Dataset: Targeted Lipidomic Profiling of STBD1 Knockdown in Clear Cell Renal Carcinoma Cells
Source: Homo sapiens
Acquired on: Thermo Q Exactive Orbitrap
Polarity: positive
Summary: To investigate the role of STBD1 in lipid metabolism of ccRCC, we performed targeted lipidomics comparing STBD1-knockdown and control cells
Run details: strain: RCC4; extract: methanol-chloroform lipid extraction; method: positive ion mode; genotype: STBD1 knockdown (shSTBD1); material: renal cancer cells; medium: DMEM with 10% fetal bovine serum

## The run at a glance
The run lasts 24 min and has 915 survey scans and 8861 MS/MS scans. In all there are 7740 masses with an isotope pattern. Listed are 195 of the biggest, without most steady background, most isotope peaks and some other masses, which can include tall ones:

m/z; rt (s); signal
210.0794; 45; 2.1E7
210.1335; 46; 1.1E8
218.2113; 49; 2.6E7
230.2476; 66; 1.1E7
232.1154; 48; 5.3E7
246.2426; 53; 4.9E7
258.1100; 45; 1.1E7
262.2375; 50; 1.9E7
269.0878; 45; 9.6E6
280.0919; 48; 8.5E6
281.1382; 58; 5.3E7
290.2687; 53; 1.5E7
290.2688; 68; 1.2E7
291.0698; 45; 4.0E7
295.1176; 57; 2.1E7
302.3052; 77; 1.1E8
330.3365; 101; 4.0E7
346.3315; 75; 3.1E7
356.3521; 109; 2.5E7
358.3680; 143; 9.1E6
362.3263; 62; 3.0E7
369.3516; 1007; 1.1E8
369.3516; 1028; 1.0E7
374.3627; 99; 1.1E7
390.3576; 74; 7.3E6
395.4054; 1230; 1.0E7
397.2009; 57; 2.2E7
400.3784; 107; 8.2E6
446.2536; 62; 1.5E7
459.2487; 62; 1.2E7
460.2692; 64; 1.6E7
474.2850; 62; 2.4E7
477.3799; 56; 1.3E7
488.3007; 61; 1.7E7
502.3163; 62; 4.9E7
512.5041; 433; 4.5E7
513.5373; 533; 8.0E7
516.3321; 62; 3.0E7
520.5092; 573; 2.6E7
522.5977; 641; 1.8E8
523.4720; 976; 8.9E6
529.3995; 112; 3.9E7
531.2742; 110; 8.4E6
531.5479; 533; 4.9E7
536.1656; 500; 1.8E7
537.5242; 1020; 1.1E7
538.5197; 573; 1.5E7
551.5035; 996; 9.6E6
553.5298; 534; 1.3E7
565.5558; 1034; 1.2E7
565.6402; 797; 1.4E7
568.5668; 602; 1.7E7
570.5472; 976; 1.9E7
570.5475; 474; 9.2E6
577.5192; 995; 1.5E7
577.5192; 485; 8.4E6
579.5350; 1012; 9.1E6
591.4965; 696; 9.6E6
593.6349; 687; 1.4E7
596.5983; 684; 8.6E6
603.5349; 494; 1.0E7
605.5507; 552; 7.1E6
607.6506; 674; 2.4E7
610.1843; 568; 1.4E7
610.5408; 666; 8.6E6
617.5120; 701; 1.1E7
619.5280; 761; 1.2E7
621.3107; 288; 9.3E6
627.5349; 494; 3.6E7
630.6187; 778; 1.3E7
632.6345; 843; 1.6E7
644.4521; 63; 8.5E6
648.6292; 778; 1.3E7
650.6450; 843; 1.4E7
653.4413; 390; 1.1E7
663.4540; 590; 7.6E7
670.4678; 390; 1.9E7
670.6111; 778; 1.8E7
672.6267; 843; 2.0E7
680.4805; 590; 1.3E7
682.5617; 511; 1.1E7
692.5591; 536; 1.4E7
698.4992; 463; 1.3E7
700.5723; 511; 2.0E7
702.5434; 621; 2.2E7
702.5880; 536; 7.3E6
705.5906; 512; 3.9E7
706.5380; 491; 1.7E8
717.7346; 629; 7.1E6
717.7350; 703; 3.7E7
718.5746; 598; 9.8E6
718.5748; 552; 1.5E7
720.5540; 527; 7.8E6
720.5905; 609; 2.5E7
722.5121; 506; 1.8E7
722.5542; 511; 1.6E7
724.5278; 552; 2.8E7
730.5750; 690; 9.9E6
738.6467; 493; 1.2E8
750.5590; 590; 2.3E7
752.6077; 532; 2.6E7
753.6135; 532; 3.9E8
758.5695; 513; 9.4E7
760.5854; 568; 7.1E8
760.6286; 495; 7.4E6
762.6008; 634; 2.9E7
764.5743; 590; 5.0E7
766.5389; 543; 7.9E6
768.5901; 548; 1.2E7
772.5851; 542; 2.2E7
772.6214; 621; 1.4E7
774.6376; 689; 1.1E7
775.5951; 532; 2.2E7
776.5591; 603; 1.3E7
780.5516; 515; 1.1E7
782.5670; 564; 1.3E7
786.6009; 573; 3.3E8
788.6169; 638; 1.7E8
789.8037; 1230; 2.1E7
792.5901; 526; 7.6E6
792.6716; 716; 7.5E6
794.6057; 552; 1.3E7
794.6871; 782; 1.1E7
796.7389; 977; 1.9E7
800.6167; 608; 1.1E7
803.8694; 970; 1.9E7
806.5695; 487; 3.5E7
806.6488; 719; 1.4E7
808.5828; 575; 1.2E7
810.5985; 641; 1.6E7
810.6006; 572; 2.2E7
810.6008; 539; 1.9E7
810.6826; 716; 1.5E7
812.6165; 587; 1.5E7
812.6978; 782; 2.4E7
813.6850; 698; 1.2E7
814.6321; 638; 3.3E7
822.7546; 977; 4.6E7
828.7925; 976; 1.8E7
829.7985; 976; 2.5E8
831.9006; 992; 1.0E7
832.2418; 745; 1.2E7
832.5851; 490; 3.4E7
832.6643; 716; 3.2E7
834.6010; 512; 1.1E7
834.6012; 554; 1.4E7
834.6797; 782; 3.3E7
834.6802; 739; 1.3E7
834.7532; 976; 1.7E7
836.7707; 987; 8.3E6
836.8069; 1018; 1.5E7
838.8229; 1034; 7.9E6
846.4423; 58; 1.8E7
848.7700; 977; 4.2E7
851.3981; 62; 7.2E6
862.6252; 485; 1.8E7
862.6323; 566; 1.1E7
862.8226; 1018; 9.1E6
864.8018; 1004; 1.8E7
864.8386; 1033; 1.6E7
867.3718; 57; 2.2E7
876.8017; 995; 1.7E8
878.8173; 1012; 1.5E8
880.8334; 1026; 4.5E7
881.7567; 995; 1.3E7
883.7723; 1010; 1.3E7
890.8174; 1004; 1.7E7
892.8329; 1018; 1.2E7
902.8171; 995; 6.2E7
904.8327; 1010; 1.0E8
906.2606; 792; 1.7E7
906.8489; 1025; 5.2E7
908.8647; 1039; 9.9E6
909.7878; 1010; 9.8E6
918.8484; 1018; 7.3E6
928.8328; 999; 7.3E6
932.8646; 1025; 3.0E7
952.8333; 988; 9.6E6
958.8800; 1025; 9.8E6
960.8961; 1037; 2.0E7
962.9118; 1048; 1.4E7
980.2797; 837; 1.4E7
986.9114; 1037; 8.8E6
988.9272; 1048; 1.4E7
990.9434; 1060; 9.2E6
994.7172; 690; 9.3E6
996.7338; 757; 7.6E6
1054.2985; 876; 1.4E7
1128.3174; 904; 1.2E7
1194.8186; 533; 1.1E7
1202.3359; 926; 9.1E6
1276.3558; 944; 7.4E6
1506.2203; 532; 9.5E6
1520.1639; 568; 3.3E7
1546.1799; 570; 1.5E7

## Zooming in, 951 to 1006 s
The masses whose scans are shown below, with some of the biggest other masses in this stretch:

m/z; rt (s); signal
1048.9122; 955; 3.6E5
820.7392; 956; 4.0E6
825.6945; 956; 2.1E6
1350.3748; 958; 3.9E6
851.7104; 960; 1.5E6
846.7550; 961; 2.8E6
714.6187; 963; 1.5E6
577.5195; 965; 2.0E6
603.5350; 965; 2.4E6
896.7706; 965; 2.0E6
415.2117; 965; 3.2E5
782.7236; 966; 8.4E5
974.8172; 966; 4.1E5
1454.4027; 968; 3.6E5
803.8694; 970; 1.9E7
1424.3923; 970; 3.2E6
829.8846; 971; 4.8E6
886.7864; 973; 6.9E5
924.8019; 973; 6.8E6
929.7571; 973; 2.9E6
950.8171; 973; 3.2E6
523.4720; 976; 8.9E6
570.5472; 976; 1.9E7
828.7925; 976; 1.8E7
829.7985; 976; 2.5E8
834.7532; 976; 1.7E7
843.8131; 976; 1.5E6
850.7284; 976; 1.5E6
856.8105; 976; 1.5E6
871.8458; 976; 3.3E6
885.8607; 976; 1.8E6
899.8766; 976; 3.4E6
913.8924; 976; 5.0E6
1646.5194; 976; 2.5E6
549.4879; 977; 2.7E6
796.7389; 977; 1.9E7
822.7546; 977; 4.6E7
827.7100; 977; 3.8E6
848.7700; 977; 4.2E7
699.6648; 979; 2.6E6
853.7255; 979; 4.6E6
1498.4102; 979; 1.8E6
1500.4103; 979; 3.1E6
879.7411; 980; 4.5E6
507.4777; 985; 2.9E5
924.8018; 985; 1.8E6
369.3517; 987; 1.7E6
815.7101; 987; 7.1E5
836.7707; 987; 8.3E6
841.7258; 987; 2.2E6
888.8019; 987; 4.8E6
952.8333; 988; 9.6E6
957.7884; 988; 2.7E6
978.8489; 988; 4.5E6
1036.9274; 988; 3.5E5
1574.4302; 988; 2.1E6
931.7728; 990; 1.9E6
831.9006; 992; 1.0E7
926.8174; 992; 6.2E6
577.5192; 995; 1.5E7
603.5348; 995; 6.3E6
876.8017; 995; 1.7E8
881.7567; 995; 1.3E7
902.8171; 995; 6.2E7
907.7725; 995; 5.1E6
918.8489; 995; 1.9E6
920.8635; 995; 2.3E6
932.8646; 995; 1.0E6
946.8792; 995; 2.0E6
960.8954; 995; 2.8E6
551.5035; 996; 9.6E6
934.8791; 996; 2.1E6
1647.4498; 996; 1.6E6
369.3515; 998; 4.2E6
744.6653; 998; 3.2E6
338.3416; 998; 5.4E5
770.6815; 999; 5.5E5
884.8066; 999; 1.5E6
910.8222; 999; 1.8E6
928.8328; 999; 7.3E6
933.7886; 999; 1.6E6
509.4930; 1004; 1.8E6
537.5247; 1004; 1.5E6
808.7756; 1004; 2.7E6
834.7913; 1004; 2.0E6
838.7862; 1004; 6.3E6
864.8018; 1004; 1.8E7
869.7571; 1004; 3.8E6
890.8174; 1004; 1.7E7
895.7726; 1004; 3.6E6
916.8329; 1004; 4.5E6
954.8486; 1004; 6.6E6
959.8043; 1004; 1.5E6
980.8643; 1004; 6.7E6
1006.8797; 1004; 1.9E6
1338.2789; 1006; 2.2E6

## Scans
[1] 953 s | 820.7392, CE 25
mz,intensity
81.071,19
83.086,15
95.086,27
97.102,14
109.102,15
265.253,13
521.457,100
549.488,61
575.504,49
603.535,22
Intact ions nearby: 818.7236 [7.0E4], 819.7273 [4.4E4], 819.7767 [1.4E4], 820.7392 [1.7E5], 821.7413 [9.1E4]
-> triacylglycerol; TG 48:2; C51H94O6; [M+NH4]+.
Peak assignments: m/z 109.102 C8H13+; m/z 97.102 C7H13+; m/z 95.086 C7H11+; m/z 83.086 C6H11+; m/z 81.071 C6H9+

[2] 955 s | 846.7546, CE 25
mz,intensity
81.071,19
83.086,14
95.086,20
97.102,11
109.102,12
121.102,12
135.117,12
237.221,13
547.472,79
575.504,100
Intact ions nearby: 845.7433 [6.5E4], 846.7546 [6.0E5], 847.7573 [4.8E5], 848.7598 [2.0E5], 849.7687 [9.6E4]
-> [M+NH4]+ of TG 50:3, C53H96O6 (rule-based lipid annotation).
Peak assignments: m/z 135.117 C10H15+; m/z 121.102 C9H13+; m/z 109.102 C8H13+; m/z 97.102 C7H13+; m/z 95.086 C7H11+; m/z 83.086 C6H11+; m/z 81.071 C6H9+

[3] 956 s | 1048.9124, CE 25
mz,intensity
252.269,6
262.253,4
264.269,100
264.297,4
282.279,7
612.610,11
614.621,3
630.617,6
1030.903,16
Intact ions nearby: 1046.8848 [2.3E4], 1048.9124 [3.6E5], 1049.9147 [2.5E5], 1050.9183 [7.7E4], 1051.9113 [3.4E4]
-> Tentative composition C64H122NO9+.

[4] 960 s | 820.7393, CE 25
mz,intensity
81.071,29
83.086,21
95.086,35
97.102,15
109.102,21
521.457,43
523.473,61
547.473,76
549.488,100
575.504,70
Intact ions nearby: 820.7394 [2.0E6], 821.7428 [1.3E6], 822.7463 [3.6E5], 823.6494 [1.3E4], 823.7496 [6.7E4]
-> triacylglycerol; TG 48:2; C51H94O6; [M+NH4]+.
Peak assignments: m/z 109.102 C8H13+; m/z 97.102 C7H13+; m/z 95.086 C7H11+; m/z 83.086 C6H11+; m/z 81.071 C6H9+

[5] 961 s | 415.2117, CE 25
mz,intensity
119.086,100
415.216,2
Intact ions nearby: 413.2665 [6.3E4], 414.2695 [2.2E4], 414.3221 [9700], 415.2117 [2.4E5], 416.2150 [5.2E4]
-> Tentative composition C24H31O6+. Estimated probability 0.77.
Peak assignments: m/z 415.216 precursor; m/z 119.086 C9H11+

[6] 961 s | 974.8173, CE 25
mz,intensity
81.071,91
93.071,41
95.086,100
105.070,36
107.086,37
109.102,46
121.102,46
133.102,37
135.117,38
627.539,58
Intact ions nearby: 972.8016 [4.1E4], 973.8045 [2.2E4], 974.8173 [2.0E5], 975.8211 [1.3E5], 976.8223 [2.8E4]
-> Level 3: TG 60:9 | C63H104O6 | [M+NH4]+.
Peak assignments: m/z 627.539 C41H71O4+; m/z 135.117 C10H15+; m/z 133.102 C10H13+; m/z 121.102 C9H13+; m/z 109.102 C8H13+; m/z 107.086 C8H11+; m/z 105.070 C8H9+; m/z 95.086 C7H11+; m/z 93.071 C7H9+; m/z 81.071 C6H9+

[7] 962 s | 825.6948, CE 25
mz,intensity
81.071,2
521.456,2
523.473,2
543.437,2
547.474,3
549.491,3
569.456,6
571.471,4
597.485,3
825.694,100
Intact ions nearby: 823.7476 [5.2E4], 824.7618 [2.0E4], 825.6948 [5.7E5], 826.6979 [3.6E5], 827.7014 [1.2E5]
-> Appears at about the same time as scan 1, and the two masses fit one molecule, C51H94O6, as [M+NH4]+ there and [M+Na]+ here. The ion is then C51H94NaO6+.
Peak assignments: m/z 825.694 precursor; m/z 571.471 C35H64NaO4+; m/z 569.456 C35H62NaO4+; m/z 549.491 C35H65O4+; m/z 547.474 C35H63O4+; m/z 523.473 C31H64NaO4+; m/z 521.456 C31H62NaO4+; m/z 81.071 C6H9+

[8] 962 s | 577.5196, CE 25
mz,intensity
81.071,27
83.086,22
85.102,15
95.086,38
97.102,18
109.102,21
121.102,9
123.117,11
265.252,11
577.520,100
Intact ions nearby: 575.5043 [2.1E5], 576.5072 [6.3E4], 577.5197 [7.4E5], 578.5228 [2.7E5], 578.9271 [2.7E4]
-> The ion is C37H69O4+. Estimated probability 1.00. Likely class: Glycerolipids.
Peak assignments: m/z 577.520 precursor; m/z 123.117 C9H15+; m/z 121.102 C9H13+; m/z 109.102 C8H13+; m/z 97.102 C7H13+; m/z 95.086 C7H11+; m/z 85.102 C6H13+; m/z 83.086 C6H11+; m/z 81.071 C6H9+

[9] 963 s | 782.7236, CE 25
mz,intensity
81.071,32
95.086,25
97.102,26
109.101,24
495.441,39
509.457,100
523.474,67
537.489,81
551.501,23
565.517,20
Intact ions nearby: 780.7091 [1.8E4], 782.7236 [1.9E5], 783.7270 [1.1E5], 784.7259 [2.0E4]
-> Lipid: TG 45:0 (C48H92O6, [M+NH4]+). Sum composition; the individual chains are not resolved.
Peak assignments: m/z 523.474 C33H63O4+; m/z 109.101 C8H13+; m/z 97.102 C7H13+; m/z 95.086 C7H11+; m/z 81.071 C6H9+

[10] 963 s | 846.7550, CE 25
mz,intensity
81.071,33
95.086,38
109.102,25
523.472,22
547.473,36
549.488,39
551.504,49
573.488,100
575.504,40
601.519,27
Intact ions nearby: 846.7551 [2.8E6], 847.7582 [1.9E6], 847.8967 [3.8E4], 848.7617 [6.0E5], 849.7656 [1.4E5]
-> Lipid: TG 50:3 (C53H96O6, [M+NH4]+).
Peak assignments: m/z 109.102 C8H13+; m/z 95.086 C7H11+; m/z 81.071 C6H9+

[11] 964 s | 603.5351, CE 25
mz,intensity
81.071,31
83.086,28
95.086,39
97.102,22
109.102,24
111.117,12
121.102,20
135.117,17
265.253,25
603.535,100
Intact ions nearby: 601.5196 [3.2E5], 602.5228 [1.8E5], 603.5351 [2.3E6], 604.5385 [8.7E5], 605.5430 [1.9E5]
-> The ion is C39H71O4+. Estimated probability 1.00.
Peak assignments: m/z 603.535 precursor; m/z 135.117 C10H15+; m/z 121.102 C9H13+; m/z 111.117 C8H15+; m/z 109.102 C8H13+; m/z 97.102 C7H13+; m/z 95.086 C7H11+; m/z 83.086 C6H11+; m/z 81.071 C6H9+

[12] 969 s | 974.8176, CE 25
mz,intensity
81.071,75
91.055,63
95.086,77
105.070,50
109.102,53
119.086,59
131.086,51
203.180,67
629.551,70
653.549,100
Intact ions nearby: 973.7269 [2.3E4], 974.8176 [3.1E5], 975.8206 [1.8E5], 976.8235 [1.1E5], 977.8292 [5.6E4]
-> The ion is C63H108NO6+. Estimated probability 0.99.
Peak assignments: m/z 203.180 C15H23+; m/z 131.086 C10H11+; m/z 119.086 C9H11+; m/z 109.102 C8H13+; m/z 105.070 C8H9+; m/z 95.086 C7H11+; m/z 91.055 C7H7+; m/z 81.071 C6H9+

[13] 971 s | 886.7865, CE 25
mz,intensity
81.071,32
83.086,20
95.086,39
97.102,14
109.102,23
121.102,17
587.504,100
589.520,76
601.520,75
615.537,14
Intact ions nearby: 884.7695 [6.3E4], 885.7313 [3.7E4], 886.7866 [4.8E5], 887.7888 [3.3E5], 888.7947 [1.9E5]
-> triacylglycerol; TG 53:4; C56H100O6; [M+NH4]+.
Peak assignments: m/z 615.537 C40H71O4+; m/z 121.102 C9H13+; m/z 109.102 C8H13+; m/z 97.102 C7H13+; m/z 95.086 C7H11+; m/z 83.086 C6H11+; m/z 81.071 C6H9+

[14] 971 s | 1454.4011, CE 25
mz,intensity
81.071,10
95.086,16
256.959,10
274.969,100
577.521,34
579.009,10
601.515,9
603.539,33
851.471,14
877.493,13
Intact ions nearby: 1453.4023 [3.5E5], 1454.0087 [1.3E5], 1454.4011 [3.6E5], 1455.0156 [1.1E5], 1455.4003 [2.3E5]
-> By mass alone: 95.086 C7H11+, 81.071 C6H9+. No confident formula. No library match.

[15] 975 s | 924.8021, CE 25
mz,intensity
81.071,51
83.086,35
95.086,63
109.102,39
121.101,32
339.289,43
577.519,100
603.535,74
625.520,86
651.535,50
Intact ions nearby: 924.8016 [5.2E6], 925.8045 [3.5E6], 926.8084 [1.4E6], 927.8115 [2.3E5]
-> [M+NH4]+ of TG 56:6, C59H102O6 (rule-based lipid annotation).
Peak assignments: m/z 121.101 C9H13+; m/z 109.102 C8H13+; m/z 95.086 C7H11+; m/z 83.086 C6H11+; m/z 81.071 C6H9+

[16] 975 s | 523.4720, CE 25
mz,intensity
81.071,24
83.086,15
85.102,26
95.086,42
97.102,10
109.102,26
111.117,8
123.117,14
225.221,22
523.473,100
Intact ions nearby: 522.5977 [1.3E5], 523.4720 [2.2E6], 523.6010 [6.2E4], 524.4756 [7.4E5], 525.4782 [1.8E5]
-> Tentative composition C33H63O4+. Estimated probability 0.66.
Peak assignments: m/z 523.473 precursor; m/z 123.117 C9H15+; m/z 111.117 C8H15+; m/z 109.102 C8H13+; m/z 97.102 C7H13+; m/z 95.086 C7H11+; m/z 85.102 C6H13+; m/z 83.086 C6H11+; m/z 81.071 C6H9+

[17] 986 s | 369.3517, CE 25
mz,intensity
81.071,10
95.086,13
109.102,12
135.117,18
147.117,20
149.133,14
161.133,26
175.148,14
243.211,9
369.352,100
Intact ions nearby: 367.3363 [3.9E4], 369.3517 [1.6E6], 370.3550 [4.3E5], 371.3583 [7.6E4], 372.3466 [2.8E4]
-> Tentatively Cholesterol, CC(C)CCCC(C)C1CCC2C3CC=C4CC(O)CCC4(C)C3CCC12C (C27H46O, [M+H-H2O]+). Estimated probability 0.55.
Ranked candidates for C27H46O [M+H-H2O]+: 55% Cholesterol, CC(C)CCCC(C)C1CCC2C3CC=C4CC(O)CCC4(C)C3CCC12C; 45% other
Peak assignments: m/z 369.352 precursor; m/z 243.211 C18H27+; m/z 175.148 C13H19+; m/z 161.133 C12H17+; m/z 149.133 C11H17+; m/z 147.117 C11H15+; m/z 135.117 C10H15+; m/z 109.102 C8H13+; m/z 95.086 C7H11+; m/z 81.071 C6H9+

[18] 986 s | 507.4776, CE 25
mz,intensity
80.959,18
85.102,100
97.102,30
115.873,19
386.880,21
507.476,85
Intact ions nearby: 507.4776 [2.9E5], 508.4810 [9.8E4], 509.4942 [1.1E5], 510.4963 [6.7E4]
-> Candidate ion formulas, none certain: C33H63O3+, score 0.70. Under C33H63O3+: fragments: 97.102 C7H13+, 85.102 C6H13+. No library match.

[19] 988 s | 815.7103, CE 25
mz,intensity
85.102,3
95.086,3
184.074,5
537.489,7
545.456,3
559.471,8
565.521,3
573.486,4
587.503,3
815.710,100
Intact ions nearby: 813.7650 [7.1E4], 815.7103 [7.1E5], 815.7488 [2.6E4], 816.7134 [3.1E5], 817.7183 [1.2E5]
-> By mass alone: 95.086 C7H11+, 85.102 C6H13+. No confident formula. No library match.

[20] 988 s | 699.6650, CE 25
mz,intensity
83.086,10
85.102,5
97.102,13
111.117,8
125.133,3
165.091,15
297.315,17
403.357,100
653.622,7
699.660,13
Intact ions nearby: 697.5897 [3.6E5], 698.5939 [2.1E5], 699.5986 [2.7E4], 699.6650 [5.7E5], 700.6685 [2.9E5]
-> By mass alone: 111.117 C8H15+, 97.102 C7H13+, 83.086 C6H11+. No confident formula. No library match.

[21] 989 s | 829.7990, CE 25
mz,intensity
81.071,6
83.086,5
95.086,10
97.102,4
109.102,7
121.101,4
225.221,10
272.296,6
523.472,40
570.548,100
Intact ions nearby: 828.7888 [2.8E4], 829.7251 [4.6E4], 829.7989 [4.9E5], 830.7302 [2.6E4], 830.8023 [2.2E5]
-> By mass alone: 109.102 C8H13+, 95.086 C7H11+, 83.086 C6H11+, 81.071 C6H9+. No confident formula. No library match.

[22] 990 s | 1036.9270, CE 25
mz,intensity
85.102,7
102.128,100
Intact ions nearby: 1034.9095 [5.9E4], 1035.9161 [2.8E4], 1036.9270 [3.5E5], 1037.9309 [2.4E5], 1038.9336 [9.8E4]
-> Tentative composition C67H122NO6+. Estimated probability 0.72. Likely class: Glycerolipids.
Peak assignments: m/z 85.102 C6H13+

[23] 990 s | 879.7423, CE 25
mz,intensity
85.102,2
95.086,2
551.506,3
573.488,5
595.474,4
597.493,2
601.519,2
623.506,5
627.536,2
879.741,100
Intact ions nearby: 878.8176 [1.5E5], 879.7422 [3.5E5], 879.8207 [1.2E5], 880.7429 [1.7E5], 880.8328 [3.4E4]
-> Likely formula C55H100O6 ([M+Na]+, ion C55H100NaO6+). This scan alone may not settle the call. Estimated probability 0.90.
Peak assignments: m/z 879.741 precursor; m/z 623.506 C39H68NaO4+; m/z 601.519 C37H70NaO4+; m/z 595.474 C37H64NaO4+; m/z 573.488 C35H66NaO4+; m/z 551.506 C35H67O4+; m/z 95.086 C7H11+; m/z 85.102 C6H13+

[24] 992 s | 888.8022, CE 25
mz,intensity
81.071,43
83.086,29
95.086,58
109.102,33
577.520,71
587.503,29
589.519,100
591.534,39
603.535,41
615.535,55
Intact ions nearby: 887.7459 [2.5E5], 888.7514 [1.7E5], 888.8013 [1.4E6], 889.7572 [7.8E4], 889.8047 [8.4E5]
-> Level 3: TG 53:3 | C56H102O6 | [M+NH4]+.
Peak assignments: m/z 109.102 C8H13+; m/z 95.086 C7H11+; m/z 83.086 C6H11+; m/z 81.071 C6H9+

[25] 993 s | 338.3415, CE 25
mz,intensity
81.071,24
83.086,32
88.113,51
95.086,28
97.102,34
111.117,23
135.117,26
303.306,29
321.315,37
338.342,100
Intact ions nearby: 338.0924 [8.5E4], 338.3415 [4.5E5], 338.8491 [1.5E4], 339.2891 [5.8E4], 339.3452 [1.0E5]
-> Likely formula C22H43NO ([M+H]+, ion C22H44NO+). Estimated probability 0.94.
Peak assignments: m/z 338.342 precursor; m/z 303.306 C22H39+ loss of H2O + NH3; m/z 135.117 C10H15+; m/z 111.117 C8H15+; m/z 97.102 C7H13+; m/z 95.086 C7H11+; m/z 88.113 C5H14N+; m/z 83.086 C6H11+; m/z 81.071 C6H9+

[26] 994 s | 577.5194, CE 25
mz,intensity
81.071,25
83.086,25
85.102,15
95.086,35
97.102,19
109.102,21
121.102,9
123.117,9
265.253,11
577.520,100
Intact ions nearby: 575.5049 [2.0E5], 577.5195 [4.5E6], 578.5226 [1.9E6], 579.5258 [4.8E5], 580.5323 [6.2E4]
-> The ion is C37H69O4+. Estimated probability 1.00.
Peak assignments: m/z 577.520 precursor; m/z 123.117 C9H15+; m/z 121.102 C9H13+; m/z 109.102 C8H13+; m/z 97.102 C7H13+; m/z 95.086 C7H11+; m/z 85.102 C6H13+; m/z 83.086 C6H11+; m/z 81.071 C6H9+

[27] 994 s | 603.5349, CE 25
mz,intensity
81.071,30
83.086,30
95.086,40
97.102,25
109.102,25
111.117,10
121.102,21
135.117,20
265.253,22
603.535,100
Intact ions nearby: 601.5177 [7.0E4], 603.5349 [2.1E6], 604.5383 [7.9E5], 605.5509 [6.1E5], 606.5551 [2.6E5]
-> The ion is C39H71O4+. Estimated probability 1.00. Likely class: Glycerolipids.
Peak assignments: m/z 603.535 precursor; m/z 135.117 C10H15+; m/z 121.102 C9H13+; m/z 111.117 C8H15+; m/z 109.102 C8H13+; m/z 97.102 C7H13+; m/z 95.086 C7H11+; m/z 83.086 C6H11+; m/z 81.071 C6H9+

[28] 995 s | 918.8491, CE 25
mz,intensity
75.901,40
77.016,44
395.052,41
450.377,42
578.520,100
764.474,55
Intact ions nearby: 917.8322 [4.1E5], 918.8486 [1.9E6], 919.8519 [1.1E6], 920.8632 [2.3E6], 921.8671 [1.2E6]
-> Tentative composition C58H112NO6+. Much of the strong signal is not assigned to this ion.

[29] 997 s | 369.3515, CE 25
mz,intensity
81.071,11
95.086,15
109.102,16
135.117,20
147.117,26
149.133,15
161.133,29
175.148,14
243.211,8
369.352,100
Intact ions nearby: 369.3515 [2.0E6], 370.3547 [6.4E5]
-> Tentatively Cholesterol, CC(C)CCCC(C)C1CCC2C3CC=C4CC(O)CCC4(C)C3CCC12C (C27H46O, [M+H-H2O]+). Estimated probability 0.55. Likely class: Steroids and steroid derivatives.
Ranked candidates for C27H46O [M+H-H2O]+: 55% Cholesterol, CC(C)CCCC(C)C1CCC2C3CC=C4CC(O)CCC4(C)C3CCC12C; 45% other
Peak assignments: m/z 369.352 precursor; m/z 175.148 C13H19+; m/z 161.133 C12H17+; m/z 149.133 C11H17+; m/z 147.117 C11H15+; m/z 135.117 C10H15+; m/z 109.102 C8H13+; m/z 95.086 C7H11+; m/z 81.071 C6H9+

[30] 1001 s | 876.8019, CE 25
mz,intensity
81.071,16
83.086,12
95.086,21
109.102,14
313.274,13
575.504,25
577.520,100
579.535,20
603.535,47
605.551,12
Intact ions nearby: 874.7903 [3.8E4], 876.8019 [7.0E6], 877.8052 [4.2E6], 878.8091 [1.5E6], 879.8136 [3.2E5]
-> Level 3: TG 52:2 | C55H102O6 | [M+NH4]+.
Peak assignments: m/z 109.102 C8H13+; m/z 95.086 C7H11+; m/z 83.086 C6H11+; m/z 81.071 C6H9+

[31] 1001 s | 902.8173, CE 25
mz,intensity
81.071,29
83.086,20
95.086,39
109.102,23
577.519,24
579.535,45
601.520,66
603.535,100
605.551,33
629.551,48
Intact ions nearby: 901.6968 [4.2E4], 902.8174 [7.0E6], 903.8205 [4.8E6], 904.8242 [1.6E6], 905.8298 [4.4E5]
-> Lipid: TG 54:3 (C57H104O6, [M+NH4]+). Sum composition; the individual chains are not resolved.
Peak assignments: m/z 109.102 C8H13+; m/z 95.086 C7H11+; m/z 83.086 C6H11+; m/z 81.071 C6H9+

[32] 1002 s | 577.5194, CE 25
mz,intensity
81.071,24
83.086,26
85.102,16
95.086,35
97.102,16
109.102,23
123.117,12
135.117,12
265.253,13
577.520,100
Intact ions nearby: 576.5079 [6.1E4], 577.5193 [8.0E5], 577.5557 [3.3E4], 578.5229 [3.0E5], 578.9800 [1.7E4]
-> The ion is C37H69O4+. Estimated probability 1.00.
Peak assignments: m/z 577.520 precursor; m/z 265.253 C18H33O+; m/z 135.117 C10H15+; m/z 123.117 C9H15+; m/z 109.102 C8H13+; m/z 97.102 C7H13+; m/z 95.086 C7H11+; m/z 85.102 C6H13+; m/z 83.086 C6H11+; m/z 81.071 C6H9+

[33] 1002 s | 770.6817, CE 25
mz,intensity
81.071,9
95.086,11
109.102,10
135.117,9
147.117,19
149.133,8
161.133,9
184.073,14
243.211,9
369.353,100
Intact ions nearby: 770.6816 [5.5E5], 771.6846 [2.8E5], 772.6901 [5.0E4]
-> The ion is C53H88NO2+. Estimated probability 0.93.
Peak assignments: m/z 369.353 C27H45+; m/z 243.211 C18H27+; m/z 161.133 C12H17+; m/z 149.133 C11H17+; m/z 147.117 C11H15+; m/z 135.117 C10H15+; m/z 109.102 C8H13+; m/z 95.086 C7H11+; m/z 81.071 C6H9+

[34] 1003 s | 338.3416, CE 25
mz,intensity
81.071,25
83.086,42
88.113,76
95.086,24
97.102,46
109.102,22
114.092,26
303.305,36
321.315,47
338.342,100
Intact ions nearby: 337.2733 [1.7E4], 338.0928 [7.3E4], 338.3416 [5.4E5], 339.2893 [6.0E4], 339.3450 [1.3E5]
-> Likely formula C22H43NO ([M+H]+, ion C22H44NO+). Estimated probability 0.94. Likely class: Fatty Acyls.
Peak assignments: m/z 338.342 precursor; m/z 114.092 C6H12NO+; m/z 109.102 C8H13+; m/z 97.102 C7H13+; m/z 95.086 C7H11+; m/z 88.113 C5H14N+; m/z 83.086 C6H11+; m/z 81.071 C6H9+

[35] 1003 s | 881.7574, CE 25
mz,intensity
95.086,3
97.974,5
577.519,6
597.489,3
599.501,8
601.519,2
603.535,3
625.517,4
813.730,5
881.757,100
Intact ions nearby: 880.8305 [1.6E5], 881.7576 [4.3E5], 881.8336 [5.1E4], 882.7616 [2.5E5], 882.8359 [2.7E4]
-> Comes out with scan 30, and the two masses fit one molecule, C55H102O6, as [M+NH4]+ there and [M+Na]+ here. So this ion is probably C55H102NaO6+.
Peak assignments: m/z 881.757 precursor; m/z 603.535 C37H72NaO4+; m/z 601.519 C37H70NaO4+; m/z 597.489 C37H66NaO4+; m/z 577.519 C35H70NaO4+; m/z 95.086 C7H11+

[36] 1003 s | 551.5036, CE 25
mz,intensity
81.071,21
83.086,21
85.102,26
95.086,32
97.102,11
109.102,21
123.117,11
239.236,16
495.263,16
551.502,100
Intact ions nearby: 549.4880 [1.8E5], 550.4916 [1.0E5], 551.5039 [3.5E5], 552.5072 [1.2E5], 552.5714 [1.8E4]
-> Candidate ion formulas, none certain: C35H67O4+, score 0.93. Under C35H67O4+: assigned ions: 123.117 C9H15+, 109.102 C8H13+, 97.102 C7H13+, 95.086 C7H11+, 85.102 C6H13+, 83.086 C6H11+, 81.071 C6H9+. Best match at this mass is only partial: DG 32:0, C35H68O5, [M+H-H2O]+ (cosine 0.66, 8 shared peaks).

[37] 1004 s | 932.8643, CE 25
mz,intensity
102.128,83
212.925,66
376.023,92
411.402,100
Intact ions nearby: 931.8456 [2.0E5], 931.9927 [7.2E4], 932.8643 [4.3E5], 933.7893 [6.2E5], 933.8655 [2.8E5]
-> Tentative composition C59H114NO6+.

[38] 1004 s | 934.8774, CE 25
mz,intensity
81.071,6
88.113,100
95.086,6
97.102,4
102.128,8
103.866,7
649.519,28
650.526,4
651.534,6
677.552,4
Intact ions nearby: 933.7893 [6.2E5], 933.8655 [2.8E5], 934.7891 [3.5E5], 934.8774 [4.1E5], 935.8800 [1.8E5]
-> Tentative composition C59H116NO6+. This scan alone may not settle the call. Estimated probability 0.75.
Peak assignments: m/z 97.102 C7H13+; m/z 95.086 C7H11+; m/z 81.071 C6H9+

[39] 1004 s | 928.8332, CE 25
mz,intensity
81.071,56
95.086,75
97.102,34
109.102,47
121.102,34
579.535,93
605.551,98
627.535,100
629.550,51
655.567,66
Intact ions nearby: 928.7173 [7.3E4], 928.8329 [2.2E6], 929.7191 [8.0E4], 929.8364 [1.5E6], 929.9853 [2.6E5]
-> triacylglycerol; TG 56:4; C59H106O6; [M+NH4]+.
Peak assignments: m/z 121.102 C9H13+; m/z 109.102 C8H13+; m/z 97.102 C7H13+; m/z 95.086 C7H11+; m/z 81.071 C6H9+

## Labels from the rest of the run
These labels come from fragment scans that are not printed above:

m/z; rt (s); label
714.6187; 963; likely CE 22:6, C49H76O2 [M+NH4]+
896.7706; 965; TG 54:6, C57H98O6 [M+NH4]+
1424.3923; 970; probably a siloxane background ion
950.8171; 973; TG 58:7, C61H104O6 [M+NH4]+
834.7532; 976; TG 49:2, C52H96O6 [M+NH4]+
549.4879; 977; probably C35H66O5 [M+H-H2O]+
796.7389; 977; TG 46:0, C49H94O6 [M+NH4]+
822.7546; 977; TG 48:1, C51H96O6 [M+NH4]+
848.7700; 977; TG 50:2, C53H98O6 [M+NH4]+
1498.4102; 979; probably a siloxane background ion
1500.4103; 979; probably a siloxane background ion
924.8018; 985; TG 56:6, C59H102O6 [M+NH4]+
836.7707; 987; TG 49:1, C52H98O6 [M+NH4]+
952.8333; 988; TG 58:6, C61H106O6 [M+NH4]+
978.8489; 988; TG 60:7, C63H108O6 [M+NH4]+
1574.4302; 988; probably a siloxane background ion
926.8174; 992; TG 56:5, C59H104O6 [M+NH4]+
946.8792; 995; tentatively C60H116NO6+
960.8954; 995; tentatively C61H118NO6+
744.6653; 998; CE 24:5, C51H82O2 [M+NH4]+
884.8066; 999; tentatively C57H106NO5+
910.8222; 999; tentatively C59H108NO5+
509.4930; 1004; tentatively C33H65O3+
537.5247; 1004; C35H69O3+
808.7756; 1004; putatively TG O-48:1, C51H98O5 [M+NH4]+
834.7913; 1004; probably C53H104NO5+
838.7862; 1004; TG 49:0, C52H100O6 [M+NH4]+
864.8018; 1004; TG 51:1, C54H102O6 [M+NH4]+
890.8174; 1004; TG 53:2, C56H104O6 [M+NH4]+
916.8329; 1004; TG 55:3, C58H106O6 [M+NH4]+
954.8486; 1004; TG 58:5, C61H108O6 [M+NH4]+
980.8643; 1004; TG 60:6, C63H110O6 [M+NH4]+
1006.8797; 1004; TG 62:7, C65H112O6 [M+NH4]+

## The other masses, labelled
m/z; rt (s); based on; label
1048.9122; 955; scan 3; tentatively C64H122NO9+
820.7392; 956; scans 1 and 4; TG 48:2, C51H94O6 [M+NH4]+
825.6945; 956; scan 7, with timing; probably [M+Na]+ of the molecule that gives 820.7392 (TG 48:2)
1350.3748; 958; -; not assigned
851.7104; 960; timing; probably [M+Na]+ of the molecule that gives 846.7550 (TG 50:3)
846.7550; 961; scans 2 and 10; TG 50:3, C53H96O6 [M+NH4]+
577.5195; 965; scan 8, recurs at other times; C37H69O4+ (perhaps background, or a peak's tail)
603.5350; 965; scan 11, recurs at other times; C39H71O4+ (perhaps background, or a peak's tail)
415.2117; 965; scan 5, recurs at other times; tentatively C24H31O6+ (perhaps background, or a peak's tail)
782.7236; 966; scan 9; TG 45:0, C48H92O6 [M+NH4]+
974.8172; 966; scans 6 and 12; TG 60:9, C63H104O6 [M+NH4]+
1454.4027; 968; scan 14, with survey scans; probably an isotope peak of 1453.4030
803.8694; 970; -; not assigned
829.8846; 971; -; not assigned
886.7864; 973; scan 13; TG 53:4, C56H100O6 [M+NH4]+
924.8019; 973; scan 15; TG 56:6, C59H102O6 [M+NH4]+
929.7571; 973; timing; probably [M+Na]+ of the molecule that gives 924.8019 (TG 56:6)
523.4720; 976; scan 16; tentatively C33H63O4+
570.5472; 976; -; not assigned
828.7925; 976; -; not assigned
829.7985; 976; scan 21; not assigned
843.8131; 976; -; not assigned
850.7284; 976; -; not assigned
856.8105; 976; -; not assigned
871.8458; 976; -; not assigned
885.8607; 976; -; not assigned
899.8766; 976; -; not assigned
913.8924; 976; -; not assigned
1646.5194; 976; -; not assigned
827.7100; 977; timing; probably [M+Na]+ of the molecule that gives 822.7546 (TG 48:1)
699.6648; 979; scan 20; not assigned
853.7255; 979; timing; probably [M+Na]+ of the molecule that gives 848.7700 (TG 50:2)
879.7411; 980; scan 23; probably C55H100O6 [M+Na]+
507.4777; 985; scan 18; not assigned
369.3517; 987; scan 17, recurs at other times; tentatively Cholesterol, C27H46O [M+H-H2O]+ (perhaps background, or a peak's tail)
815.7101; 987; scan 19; not assigned
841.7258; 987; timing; probably [M+Na]+ of the molecule that gives 836.7707 (TG 49:1)
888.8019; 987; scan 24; TG 53:3, C56H102O6 [M+NH4]+
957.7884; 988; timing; probably [M+Na]+ of the molecule that gives 952.8333 (TG 58:6)
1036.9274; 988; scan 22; tentatively C67H122NO6+
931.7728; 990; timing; probably [M+Na]+ of the molecule that gives 926.8174 (TG 56:5)
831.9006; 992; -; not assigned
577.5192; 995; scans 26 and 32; C37H69O4+
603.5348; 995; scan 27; C39H71O4+
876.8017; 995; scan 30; TG 52:2, C55H102O6 [M+NH4]+
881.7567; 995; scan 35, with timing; probably [M+Na]+ of the molecule that gives 876.8017 (TG 52:2)
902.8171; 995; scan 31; TG 54:3, C57H104O6 [M+NH4]+
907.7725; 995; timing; probably [M+Na]+ of the molecule that gives 902.8171 (TG 54:3)
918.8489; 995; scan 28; tentatively C58H112NO6+ (the spectrum may be mixed)
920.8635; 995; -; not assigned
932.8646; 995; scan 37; tentatively C59H114NO6+
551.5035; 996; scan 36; not assigned
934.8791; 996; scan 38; tentatively C59H116NO6+
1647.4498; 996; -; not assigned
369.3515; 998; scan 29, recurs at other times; tentatively Cholesterol, C27H46O [M+H-H2O]+ (perhaps background, or a peak's tail)
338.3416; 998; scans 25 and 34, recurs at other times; probably C22H43NO [M+H]+ (perhaps background, or a peak's tail)
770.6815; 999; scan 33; C53H88NO2+
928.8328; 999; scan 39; TG 56:4, C59H106O6 [M+NH4]+
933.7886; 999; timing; probably [M+Na]+ of the molecule that gives 928.8328 (TG 56:4)
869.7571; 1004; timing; probably [M+Na]+ of the molecule that gives 864.8018 (TG 51:1)
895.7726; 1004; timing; probably [M+Na]+ of the molecule that gives 890.8174 (TG 53:2)
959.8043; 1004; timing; probably [M+Na]+ of the molecule that gives 954.8486 (TG 58:5)
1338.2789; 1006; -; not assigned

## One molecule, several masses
- At 956 s, 2 masses probably come from one molecule, TG 48:2 (C51H94O6): 820.7392 [M+NH4]+ and 825.6945 [M+Na]+.
- At 961 s, 2 masses probably come from one molecule, TG 50:3 (C53H96O6): 846.7550 [M+NH4]+ and 851.7104 [M+Na]+.
- At 973 s, 2 masses probably come from one molecule, TG 56:6 (C59H102O6): 924.8019 [M+NH4]+ and 929.7571 [M+Na]+.
- At 977 s, 2 masses probably come from one molecule, TG 48:1 (C51H96O6): 822.7546 [M+NH4]+ and 827.7100 [M+Na]+.
- At 977 s, 2 masses probably come from one molecule, TG 50:2 (C53H98O6): 848.7700 [M+NH4]+ and 853.7255 [M+Na]+.
- At 987 s, 2 masses probably come from one molecule, TG 49:1 (C52H98O6): 836.7707 [M+NH4]+ and 841.7258 [M+Na]+.
- At 988 s, 2 masses probably come from one molecule, TG 58:6 (C61H106O6): 952.8333 [M+NH4]+ and 957.7884 [M+Na]+.
- At 992 s, 2 masses probably come from one molecule, TG 56:5 (C59H104O6): 926.8174 [M+NH4]+ and 931.7728 [M+Na]+.
- At 995 s, 2 masses probably come from one molecule, TG 52:2 (C55H102O6): 876.8017 [M+NH4]+ and 881.7567 [M+Na]+.
- At 995 s, 2 masses probably come from one molecule, TG 54:3 (C57H104O6): 902.8171 [M+NH4]+ and 907.7725 [M+Na]+.
- At 999 s, 2 masses probably come from one molecule, TG 56:4 (C59H106O6): 928.8328 [M+NH4]+ and 933.7886 [M+Na]+.
- At 1004 s, 2 masses probably come from one molecule, TG 51:1 (C54H102O6): 864.8018 [M+NH4]+ and 869.7571 [M+Na]+.
- At 1004 s, 2 masses probably come from one molecule, TG 53:2 (C56H104O6): 890.8174 [M+NH4]+ and 895.7726 [M+Na]+.
- At 1004 s, 2 masses probably come from one molecule, TG 58:5 (C61H108O6): 954.8486 [M+NH4]+ and 959.8043 [M+Na]+.